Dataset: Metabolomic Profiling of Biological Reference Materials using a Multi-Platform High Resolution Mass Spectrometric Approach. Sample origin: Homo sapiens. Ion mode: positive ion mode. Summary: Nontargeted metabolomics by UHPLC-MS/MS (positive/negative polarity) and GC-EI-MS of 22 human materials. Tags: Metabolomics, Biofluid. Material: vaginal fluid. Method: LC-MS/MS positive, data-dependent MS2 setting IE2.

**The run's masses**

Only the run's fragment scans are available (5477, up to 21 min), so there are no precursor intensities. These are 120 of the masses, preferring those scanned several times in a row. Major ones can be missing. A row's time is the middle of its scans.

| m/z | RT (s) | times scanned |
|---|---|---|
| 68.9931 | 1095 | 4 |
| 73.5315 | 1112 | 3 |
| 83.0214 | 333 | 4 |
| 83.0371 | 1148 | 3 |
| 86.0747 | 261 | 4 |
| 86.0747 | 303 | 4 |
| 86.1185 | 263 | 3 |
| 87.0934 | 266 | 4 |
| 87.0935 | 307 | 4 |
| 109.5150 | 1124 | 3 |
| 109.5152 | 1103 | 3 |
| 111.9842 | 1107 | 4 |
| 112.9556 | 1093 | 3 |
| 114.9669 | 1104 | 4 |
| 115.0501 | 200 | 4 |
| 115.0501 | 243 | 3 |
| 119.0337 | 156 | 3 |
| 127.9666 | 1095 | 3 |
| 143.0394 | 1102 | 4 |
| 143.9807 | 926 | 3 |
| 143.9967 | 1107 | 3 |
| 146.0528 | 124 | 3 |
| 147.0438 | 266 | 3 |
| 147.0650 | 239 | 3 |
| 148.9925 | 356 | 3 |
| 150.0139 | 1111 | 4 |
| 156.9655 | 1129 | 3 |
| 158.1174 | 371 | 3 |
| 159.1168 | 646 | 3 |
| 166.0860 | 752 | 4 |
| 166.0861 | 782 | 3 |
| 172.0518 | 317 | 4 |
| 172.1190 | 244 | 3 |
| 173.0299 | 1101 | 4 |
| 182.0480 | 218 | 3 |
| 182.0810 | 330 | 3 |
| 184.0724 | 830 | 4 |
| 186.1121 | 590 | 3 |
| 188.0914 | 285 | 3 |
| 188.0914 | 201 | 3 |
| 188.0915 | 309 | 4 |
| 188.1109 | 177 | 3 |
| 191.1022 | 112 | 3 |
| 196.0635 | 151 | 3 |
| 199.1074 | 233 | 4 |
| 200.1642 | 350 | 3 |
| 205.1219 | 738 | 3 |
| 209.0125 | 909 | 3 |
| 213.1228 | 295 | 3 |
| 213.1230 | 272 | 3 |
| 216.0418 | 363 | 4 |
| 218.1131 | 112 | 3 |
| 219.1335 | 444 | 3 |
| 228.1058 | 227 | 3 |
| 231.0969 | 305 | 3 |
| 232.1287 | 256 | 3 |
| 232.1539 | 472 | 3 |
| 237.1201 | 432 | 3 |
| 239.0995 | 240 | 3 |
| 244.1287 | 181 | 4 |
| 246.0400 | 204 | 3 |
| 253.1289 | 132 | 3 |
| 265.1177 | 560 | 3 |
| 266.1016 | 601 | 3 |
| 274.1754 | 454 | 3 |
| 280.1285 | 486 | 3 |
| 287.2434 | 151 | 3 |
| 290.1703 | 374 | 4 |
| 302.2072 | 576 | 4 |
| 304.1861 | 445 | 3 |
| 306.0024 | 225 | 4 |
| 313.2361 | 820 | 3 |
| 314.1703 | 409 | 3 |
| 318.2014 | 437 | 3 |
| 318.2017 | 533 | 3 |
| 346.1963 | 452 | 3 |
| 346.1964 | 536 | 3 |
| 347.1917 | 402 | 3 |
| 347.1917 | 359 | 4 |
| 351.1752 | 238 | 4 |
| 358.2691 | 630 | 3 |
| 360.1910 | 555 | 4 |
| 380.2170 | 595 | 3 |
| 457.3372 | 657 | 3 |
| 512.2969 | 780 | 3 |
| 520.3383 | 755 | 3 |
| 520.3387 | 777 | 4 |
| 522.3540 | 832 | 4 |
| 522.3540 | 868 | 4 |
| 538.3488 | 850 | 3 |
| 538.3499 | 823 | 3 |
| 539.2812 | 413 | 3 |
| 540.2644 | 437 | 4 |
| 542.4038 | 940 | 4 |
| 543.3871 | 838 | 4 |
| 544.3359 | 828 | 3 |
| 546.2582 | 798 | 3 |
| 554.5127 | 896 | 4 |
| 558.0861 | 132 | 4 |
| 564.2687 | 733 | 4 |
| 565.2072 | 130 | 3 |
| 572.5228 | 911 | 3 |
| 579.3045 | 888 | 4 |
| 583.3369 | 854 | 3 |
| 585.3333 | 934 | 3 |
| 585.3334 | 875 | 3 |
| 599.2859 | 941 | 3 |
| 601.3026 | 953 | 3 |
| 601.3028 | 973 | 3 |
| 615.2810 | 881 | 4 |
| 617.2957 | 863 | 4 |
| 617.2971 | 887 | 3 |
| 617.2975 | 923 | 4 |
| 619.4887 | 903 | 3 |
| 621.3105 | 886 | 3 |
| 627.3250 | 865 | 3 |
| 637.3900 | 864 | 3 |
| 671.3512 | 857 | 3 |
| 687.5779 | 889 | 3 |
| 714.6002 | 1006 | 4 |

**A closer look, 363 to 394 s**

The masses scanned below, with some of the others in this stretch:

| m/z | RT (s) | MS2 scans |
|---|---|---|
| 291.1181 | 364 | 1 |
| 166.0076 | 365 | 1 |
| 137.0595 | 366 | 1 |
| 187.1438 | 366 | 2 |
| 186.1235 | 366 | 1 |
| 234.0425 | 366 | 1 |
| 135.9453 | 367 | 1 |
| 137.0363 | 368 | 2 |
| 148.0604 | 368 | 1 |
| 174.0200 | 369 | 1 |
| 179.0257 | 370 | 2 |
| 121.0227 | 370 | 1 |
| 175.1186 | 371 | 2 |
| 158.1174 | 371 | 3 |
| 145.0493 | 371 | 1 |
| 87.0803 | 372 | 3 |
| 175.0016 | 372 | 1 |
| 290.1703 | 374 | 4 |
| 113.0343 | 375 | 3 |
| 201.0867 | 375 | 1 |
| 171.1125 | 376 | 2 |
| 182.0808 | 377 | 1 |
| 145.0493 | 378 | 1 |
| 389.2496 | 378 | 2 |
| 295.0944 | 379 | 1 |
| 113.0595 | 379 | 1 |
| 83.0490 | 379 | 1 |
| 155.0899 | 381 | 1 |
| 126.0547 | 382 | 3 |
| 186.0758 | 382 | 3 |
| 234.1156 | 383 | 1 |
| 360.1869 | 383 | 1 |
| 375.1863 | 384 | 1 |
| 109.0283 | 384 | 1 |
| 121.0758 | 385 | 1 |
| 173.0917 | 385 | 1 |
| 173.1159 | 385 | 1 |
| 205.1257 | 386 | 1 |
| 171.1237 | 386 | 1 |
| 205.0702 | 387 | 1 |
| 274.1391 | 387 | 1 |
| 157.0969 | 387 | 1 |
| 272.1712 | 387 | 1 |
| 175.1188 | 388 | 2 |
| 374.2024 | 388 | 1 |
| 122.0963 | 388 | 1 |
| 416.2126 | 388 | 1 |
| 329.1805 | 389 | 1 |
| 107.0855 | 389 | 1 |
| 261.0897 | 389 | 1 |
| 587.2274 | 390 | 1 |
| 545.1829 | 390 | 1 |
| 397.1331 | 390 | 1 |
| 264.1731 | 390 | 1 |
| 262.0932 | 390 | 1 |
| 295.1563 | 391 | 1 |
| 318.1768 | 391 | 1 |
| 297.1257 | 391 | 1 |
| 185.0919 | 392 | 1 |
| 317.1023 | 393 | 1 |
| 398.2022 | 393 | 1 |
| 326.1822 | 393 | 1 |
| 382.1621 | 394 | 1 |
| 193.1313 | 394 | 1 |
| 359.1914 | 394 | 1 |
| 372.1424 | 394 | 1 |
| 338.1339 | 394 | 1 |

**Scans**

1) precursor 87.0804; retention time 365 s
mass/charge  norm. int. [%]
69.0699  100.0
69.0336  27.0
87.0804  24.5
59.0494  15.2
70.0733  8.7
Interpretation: Likely formula C5H10O ([M+H]+, ion C5H11O+). (p = 0.97).
Candidates for C5H10O [M+H]+, with the chance of each: Cyclopentanol, OC1CCCC1, p=0.13 | 2-Methyltetrahydrofuran, CC1CCCO1, p=0.05 | Isoprenol, C=C(C)CCO, p=0.04 | Tetrahydropyran, C1CCOCC1, p=0.03 | something else, p=0.75

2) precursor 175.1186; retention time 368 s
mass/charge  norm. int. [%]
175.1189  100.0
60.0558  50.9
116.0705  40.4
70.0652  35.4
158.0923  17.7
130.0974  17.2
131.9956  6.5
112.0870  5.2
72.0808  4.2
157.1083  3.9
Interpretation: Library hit: Arginine; C6H14N4O2; [M+H]+; N=C(N)NCCCC(N)C(=O)O. Compound class: Organic acids and derivatives > Carboxylic acids and derivatives.

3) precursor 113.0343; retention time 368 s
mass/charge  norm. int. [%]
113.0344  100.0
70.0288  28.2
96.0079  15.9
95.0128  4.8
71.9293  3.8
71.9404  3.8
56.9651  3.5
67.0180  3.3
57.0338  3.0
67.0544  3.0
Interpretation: Fragment formulas: 96.0079 C4H2NO2+, 70.0288 C3H4NO+, 57.0338 C3H5O+. Likely formula C4H4N2O2 ([M+H]+, ion C4H5N2O2+). (p = 0.97).
Candidates for C4H4N2O2 [M+H]+, with the chance of each: Uracil, O=c1cc[nH]c(=O)[nH]1, p=0.48 | something else, p=0.52

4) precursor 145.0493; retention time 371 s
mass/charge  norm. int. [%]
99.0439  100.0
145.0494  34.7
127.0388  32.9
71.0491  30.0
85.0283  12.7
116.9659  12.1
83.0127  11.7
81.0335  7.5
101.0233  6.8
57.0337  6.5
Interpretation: Peaks explained: 127.0388 C6H7O3+, 99.0439 C5H7O2+, 85.0283 C4H5O2+, 83.0127 C4H3O2+, 81.0335 C5H5O+, 71.0491 C4H7O+. The ion is C6H9O4+. (p = 1.00)

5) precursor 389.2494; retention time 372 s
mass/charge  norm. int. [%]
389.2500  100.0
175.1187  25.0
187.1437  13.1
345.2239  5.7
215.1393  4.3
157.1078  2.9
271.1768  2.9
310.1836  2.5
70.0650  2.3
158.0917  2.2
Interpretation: Likely formula C16H32N6O5 ([M+H]+, ion C16H33N6O5+). (p = 0.97)

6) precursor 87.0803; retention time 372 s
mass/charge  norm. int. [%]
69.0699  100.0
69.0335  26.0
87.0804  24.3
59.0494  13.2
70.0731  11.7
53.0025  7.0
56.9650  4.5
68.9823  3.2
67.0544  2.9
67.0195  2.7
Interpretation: Assigned product ions: 69.0699 C5H9+, 59.0494 C3H7O+. Likely formula C5H10O ([M+H]+, ion C5H11O+). (p = 0.98). Likely class: Organooxygen compounds.
Candidates for C5H10O [M+H]+, with the chance of each: Cyclopentanol, OC1CCCC1, p=0.18 | Isoprenol, C=C(C)CCO, p=0.10 | 2-methyl-3-buten-2-ol, C=CC(C)(C)O, p=0.06 | Pentanal, CCCCC=O, p=0.05 | 4-penten-2-ol, C=CCC(C)O, p=0.04 | something else, p=0.57

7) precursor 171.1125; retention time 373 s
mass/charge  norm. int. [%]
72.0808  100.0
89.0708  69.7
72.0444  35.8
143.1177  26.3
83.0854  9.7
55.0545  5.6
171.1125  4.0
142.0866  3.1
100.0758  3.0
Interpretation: The ion is C8H15N2O2+. (p = 1.00) Likely class: Carboxylic acids and derivatives.

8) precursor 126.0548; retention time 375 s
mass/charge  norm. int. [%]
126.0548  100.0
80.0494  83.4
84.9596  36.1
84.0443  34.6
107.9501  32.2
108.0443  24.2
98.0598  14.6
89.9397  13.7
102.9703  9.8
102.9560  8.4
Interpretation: Peaks explained: 84.0443 C4H6NO+, 80.0494 C5H6N+. The ion is C6H8NO2+. (p = 0.95)

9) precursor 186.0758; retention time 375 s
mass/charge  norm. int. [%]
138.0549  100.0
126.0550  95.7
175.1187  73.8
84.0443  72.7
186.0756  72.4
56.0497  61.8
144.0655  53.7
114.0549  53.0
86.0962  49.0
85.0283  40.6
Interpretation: Peaks explained: 138.0549 C7H8NO2+, 126.0550 C6H8NO2+. The ion is C8H12NO4+. (p = 1.00)

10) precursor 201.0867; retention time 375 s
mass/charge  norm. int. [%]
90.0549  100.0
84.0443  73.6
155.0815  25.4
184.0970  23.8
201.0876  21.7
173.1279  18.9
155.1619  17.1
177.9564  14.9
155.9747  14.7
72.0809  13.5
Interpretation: Tentative composition C8H13N2O4+. This ion alone may not settle the call. (p = 0.55)

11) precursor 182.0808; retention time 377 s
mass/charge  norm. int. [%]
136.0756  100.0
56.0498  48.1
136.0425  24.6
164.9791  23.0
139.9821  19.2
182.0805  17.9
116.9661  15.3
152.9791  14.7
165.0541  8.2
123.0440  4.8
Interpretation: Assigned product ions: 136.0756 C8H10NO+, 56.0498 C3H6N+. Likely formula C9H11NO3 ([M+H]+, ion C9H12NO3+). (p = 0.90)

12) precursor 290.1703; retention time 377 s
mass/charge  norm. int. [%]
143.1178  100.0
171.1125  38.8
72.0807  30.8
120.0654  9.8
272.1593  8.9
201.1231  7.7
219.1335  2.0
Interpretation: [M+H]+ of C12H23N3O5; a weak lead is Val-Ala-Thr, CC(NC(=O)C(N)C(C)C)C(=O)NC(C(=O)O)C(C)O or something close to it. (p = 0.56)

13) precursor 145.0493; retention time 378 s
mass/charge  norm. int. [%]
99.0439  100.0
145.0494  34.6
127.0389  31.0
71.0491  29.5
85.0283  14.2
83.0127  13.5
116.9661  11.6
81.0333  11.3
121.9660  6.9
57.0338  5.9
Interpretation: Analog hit: Monomethyl glutaric acid | COC(=O)CCCC(=O)O | [M+H-H2O]+ | delta +15.9949 | +O. Ion formula C6H9O4+. The scaffold is a hypothesis.

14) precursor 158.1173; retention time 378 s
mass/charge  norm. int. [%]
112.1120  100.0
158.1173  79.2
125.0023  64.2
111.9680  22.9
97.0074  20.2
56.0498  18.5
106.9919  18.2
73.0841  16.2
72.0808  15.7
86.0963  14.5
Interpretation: Tentative composition C8H16NO2+. (p = 0.61)

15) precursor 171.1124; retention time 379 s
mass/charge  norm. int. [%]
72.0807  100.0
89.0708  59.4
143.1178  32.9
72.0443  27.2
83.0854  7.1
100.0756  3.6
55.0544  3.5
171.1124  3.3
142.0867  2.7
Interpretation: Fragments: 89.0708 C3H9N2O+, 72.0807 C4H10N+. The ion is C8H15N2O2+. (p = 1.00) Likely class: Carboxylic acids and derivatives.

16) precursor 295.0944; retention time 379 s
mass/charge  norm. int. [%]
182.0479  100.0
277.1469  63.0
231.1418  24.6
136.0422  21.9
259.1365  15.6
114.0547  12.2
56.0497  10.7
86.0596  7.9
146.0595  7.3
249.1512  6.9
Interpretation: By mass alone: 114.0547 C5H8NO2+, 86.0596 C4H8NO+, 56.0497 C3H6N+.

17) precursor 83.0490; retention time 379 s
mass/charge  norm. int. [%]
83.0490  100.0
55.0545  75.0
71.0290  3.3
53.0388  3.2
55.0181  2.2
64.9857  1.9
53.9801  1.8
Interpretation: The ion is C5H7O+. (p = 1.00)

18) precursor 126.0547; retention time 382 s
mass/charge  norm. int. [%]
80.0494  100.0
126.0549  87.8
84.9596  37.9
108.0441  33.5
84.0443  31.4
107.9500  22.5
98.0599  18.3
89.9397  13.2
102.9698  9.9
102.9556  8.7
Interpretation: Fragment formulas: 108.0441 C6H6NO+, 80.0494 C5H6N+. The ion is C6H8NO2+. (p = 0.95)

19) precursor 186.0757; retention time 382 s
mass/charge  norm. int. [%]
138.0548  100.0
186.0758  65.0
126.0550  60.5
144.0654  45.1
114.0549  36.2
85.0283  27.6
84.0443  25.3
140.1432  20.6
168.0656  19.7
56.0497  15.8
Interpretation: The ion is C8H12NO4+. (p = 1.00)

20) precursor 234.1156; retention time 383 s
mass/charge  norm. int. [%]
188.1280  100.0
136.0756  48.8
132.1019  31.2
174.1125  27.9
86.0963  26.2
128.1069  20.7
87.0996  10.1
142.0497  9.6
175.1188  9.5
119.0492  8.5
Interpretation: Candidate ion formulas, none certain: C10H20NO3S+, score 0.80. If right, neutral C10H19NO3S, [M+H]+. If C10H20NO3S+: peaks explained: 188.1280 C9H18NO3+, 174.1125 C8H16NO3+, 136.0756 C8H10NO+, 132.1019 C6H14NO2+, 128.1069 C7H14NO+, 86.0963 C5H12N+.

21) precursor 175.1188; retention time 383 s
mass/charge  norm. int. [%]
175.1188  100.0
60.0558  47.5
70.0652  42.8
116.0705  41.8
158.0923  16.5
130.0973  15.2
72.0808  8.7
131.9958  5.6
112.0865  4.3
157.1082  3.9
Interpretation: Fragment formulas: 158.0923 C6H12N3O2+, 130.0973 C5H12N3O+, 116.0705 C5H10NO2+, 70.0652 C4H8N+. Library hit: Arginine; C6H14N4O2; [M+H]+; N=C(N)NCCCC(N)C(=O)O.

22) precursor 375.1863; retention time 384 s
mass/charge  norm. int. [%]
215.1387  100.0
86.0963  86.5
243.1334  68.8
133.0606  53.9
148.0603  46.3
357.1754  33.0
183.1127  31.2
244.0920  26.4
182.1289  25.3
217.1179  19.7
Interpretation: Likely formula C15H26N4O7 ([M+H]+, ion C15H27N4O7+). (p = 1.00). Likely class: Polypeptides.
Candidates for C15H26N4O7 [M+H]+, with the chance of each: Leu-Glu-Asn, CC(C)CC(N)C(=O)NC(CCC(=O)O)C(=O)NC(CC(N)=O)C(=O)O, p=0.08 | Ile-Glu-Asn, CCC(C)C(N)C(=O)NC(CCC(=O)O)C(=O)NC(CC(N)=O)C(=O)O, p=0.03 | something else, p=0.89

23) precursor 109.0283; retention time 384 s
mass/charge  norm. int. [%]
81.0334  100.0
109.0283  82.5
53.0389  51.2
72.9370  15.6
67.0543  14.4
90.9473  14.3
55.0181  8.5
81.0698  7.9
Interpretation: The ion is C6H5O2+. (p = 1.00).
Candidates, with the chance of each: 5-Hydroxymethyl-2-furancarboxaldehyde, O=Cc1ccc(CO)o1 as [M+H-H2O]+, p=0.09 | pyrylium-3-carbaldehyde, O=Cc1ccc[o+]c1 as [M]+, p=0.04 | 1,4-benzoquinone, O=C1C=CC(=O)C=C1 as [M+H]+, p=0.04 | 4-oxohexa-2,5-dienoic acid, C=CC(=O)C=CC(=O)O as [M+H-H2O]+, p=0.04 | something else, p=0.79

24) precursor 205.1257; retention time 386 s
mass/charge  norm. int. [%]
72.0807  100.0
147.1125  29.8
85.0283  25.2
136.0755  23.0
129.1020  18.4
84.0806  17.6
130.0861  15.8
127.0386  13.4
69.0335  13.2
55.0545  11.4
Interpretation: By mass alone: 129.1020 C6H13N2O+, 55.0545 C4H7+.

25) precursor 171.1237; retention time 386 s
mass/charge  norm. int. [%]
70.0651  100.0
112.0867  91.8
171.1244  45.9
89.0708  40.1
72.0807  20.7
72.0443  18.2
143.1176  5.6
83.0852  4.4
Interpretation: Fragments: 112.0867 C5H10N3+, 89.0708 C3H9N2O+, 70.0651 C4H8N+. Likely formula C7H14N4O ([M+H]+, ion C7H15N4O+). (p = 0.74).
Candidates for C7H14N4O [M+H]+, with the chance of each: CC(=O)NC1CCCN1C(=N)N (in silico), p=0.14 | CC(=O)NCCC1CN=C(N)N1, p=0.06 | CNC(=O)C1CCCN1C(=N)N (in silico), p=0.03 | N=C(N)N1CCCC1CC(N)=O (in silico), p=0.03 | something else, p=0.74

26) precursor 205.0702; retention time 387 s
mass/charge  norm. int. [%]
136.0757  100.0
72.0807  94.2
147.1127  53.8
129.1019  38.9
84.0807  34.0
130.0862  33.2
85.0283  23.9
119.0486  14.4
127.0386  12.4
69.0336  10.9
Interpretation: By mass alone: 136.0757 C8H10NO+, 127.0386 C6H7O3+, 85.0283 C4H5O2+, 84.0807 C5H10N+, 69.0336 C4H5O+. Possible markers: 136.0757 (tyrosine immonium), 84.0807 (lysine or pipecolate immonium).

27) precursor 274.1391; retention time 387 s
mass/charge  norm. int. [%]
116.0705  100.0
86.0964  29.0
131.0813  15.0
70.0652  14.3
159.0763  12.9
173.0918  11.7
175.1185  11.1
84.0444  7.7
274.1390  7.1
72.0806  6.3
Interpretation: Assigned product ions: 116.0705 C5H10NO2+, 86.0964 C5H12N+. [M+H]+ of C11H19N3O5; a weak lead is Thr-Gly-Pro, CC(O)C(N)C(=O)NCC(=O)N1CCCC1C(=O)O or something close to it. (p = 0.62)

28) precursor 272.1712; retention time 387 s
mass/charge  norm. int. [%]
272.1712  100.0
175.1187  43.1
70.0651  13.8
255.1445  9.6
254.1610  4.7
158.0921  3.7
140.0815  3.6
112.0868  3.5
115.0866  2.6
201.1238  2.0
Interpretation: Neutral losses: H3N (ammonia) to 255.1445. Diagnostic: 70.0651 pyrrolinium (proline/pyrrolidine immonium). Tentative: Prolylarginine (C11H21N5O3, [M+H]+), N=C(N)NCCCC(NC(=O)C1CCCN1)C(=O)O, or a close isomer.

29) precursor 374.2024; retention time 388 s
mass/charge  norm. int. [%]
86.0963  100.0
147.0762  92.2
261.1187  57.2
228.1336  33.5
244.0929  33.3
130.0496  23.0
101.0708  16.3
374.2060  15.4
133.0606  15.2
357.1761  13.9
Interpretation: Assigned product ions: 147.0762 C5H11N2O3+, 86.0963 C5H12N+. Likely formula C15H27N5O6 ([M+H]+, ion C15H28N5O6+). (p = 1.00)

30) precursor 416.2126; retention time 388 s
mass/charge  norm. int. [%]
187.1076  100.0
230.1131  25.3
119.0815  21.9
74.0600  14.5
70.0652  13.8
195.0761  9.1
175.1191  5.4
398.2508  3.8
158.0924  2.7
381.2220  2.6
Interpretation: The ion is C17H30N5O7+. This ion alone may not settle the call. (p = 0.91)

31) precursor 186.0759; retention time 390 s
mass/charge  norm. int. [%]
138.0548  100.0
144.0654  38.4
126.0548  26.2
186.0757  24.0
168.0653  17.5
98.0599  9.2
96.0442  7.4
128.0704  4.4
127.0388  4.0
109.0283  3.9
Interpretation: The ion is C8H12NO4+. (p = 1.00) Likely class: Organooxygen compounds.

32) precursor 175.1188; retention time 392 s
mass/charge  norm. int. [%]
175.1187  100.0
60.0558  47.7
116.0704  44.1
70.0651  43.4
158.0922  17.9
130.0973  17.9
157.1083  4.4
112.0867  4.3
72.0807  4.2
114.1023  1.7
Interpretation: [M+H]+, C6H14N4O2, N=C(N)NCCCC(N)C(=O)O, Arginine [level 2]. Belongs to Organic acids and derivatives / Carboxylic acids and derivatives.

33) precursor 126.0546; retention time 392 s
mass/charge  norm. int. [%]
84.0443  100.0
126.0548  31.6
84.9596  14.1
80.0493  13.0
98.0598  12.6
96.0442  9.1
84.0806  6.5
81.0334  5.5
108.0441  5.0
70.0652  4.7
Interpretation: Assigned ions: 98.0598 C5H8NO+, 96.0442 C5H6NO+, 84.0443 C4H6NO+, 80.0493 C5H6N+. The ion is C6H8NO2+. Possibly formed in the source. (p = 0.95)

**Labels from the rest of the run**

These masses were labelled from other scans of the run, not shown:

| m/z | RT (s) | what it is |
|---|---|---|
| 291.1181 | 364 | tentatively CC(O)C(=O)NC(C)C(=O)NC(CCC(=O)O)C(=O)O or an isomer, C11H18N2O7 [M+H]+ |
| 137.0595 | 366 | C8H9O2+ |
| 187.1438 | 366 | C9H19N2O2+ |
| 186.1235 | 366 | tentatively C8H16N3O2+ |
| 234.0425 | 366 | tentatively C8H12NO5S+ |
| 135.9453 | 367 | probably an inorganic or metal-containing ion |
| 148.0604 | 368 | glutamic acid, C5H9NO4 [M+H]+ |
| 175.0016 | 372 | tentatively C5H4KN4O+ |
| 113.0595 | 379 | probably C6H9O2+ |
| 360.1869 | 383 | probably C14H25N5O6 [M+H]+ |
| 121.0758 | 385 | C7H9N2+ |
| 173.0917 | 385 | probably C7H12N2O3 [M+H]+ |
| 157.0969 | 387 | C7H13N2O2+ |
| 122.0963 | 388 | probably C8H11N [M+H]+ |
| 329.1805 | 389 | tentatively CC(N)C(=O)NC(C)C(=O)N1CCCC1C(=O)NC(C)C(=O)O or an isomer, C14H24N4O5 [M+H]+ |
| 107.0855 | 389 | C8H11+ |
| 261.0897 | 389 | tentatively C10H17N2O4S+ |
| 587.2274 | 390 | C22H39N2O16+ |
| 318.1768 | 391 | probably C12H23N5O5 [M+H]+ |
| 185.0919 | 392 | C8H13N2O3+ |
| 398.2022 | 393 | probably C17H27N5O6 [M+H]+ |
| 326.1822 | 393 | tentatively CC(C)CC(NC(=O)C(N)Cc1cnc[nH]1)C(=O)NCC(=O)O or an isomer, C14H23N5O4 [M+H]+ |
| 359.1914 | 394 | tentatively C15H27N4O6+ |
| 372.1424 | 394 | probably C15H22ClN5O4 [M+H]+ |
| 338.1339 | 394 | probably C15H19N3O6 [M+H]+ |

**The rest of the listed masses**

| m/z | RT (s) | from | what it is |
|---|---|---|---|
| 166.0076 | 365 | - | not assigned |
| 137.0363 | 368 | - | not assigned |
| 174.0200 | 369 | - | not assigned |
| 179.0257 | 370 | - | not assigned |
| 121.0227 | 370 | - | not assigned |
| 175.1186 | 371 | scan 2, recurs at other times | putatively Arginine, C6H14N4O2 [M+H]+ (perhaps background, or a peak's tail) |
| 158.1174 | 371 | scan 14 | tentatively C8H16NO2+ |
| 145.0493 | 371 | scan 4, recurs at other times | C6H9O4+ (perhaps background, or a peak's tail) |
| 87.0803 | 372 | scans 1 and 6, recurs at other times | probably C5H10O [M+H]+ (perhaps background, or a peak's tail) |
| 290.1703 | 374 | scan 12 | tentatively Val-Ala-Thr or an isomer, C12H23N3O5 [M+H]+ |
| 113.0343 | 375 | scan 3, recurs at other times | probably C4H4N2O2 [M+H]+ (perhaps background, or a peak's tail) |
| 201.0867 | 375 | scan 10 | tentatively C8H13N2O4+ |
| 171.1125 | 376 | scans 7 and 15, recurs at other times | C8H15N2O2+ (perhaps background, or a peak's tail) |
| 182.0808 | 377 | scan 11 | probably C9H11NO3 [M+H]+ |
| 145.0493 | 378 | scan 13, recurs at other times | C6H9O4+ (perhaps background, or a peak's tail) |
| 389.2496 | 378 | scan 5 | probably C16H32N6O5 [M+H]+ |
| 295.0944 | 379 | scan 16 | not assigned |
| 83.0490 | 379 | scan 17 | C5H7O+ |
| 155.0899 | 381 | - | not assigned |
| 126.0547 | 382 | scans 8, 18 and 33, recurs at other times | C6H8NO2+ (perhaps background, or a peak's tail) |
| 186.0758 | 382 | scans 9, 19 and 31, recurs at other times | C8H12NO4+ (perhaps background, or a peak's tail) |
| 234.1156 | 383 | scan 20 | not assigned |
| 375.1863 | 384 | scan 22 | probably C15H26N4O7 [M+H]+ |
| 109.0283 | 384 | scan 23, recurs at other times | C6H5O2+ (perhaps background, or a peak's tail) |
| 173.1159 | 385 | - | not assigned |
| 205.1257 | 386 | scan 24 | not assigned |
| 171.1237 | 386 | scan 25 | probably C7H14N4O [M+H]+ |
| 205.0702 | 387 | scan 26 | not assigned |
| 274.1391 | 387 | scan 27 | tentatively Thr-Gly-Pro or an isomer, C11H19N3O5 [M+H]+ |
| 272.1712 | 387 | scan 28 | tentatively Prolylarginine or an isomer, C11H21N5O3 [M+H]+ |
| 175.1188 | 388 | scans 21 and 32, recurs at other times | putatively Arginine, C6H14N4O2 [M+H]+ (perhaps background, or a peak's tail) |
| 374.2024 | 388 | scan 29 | probably C15H27N5O6 [M+H]+ |
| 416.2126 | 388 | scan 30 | probably C17H30N5O7+ |
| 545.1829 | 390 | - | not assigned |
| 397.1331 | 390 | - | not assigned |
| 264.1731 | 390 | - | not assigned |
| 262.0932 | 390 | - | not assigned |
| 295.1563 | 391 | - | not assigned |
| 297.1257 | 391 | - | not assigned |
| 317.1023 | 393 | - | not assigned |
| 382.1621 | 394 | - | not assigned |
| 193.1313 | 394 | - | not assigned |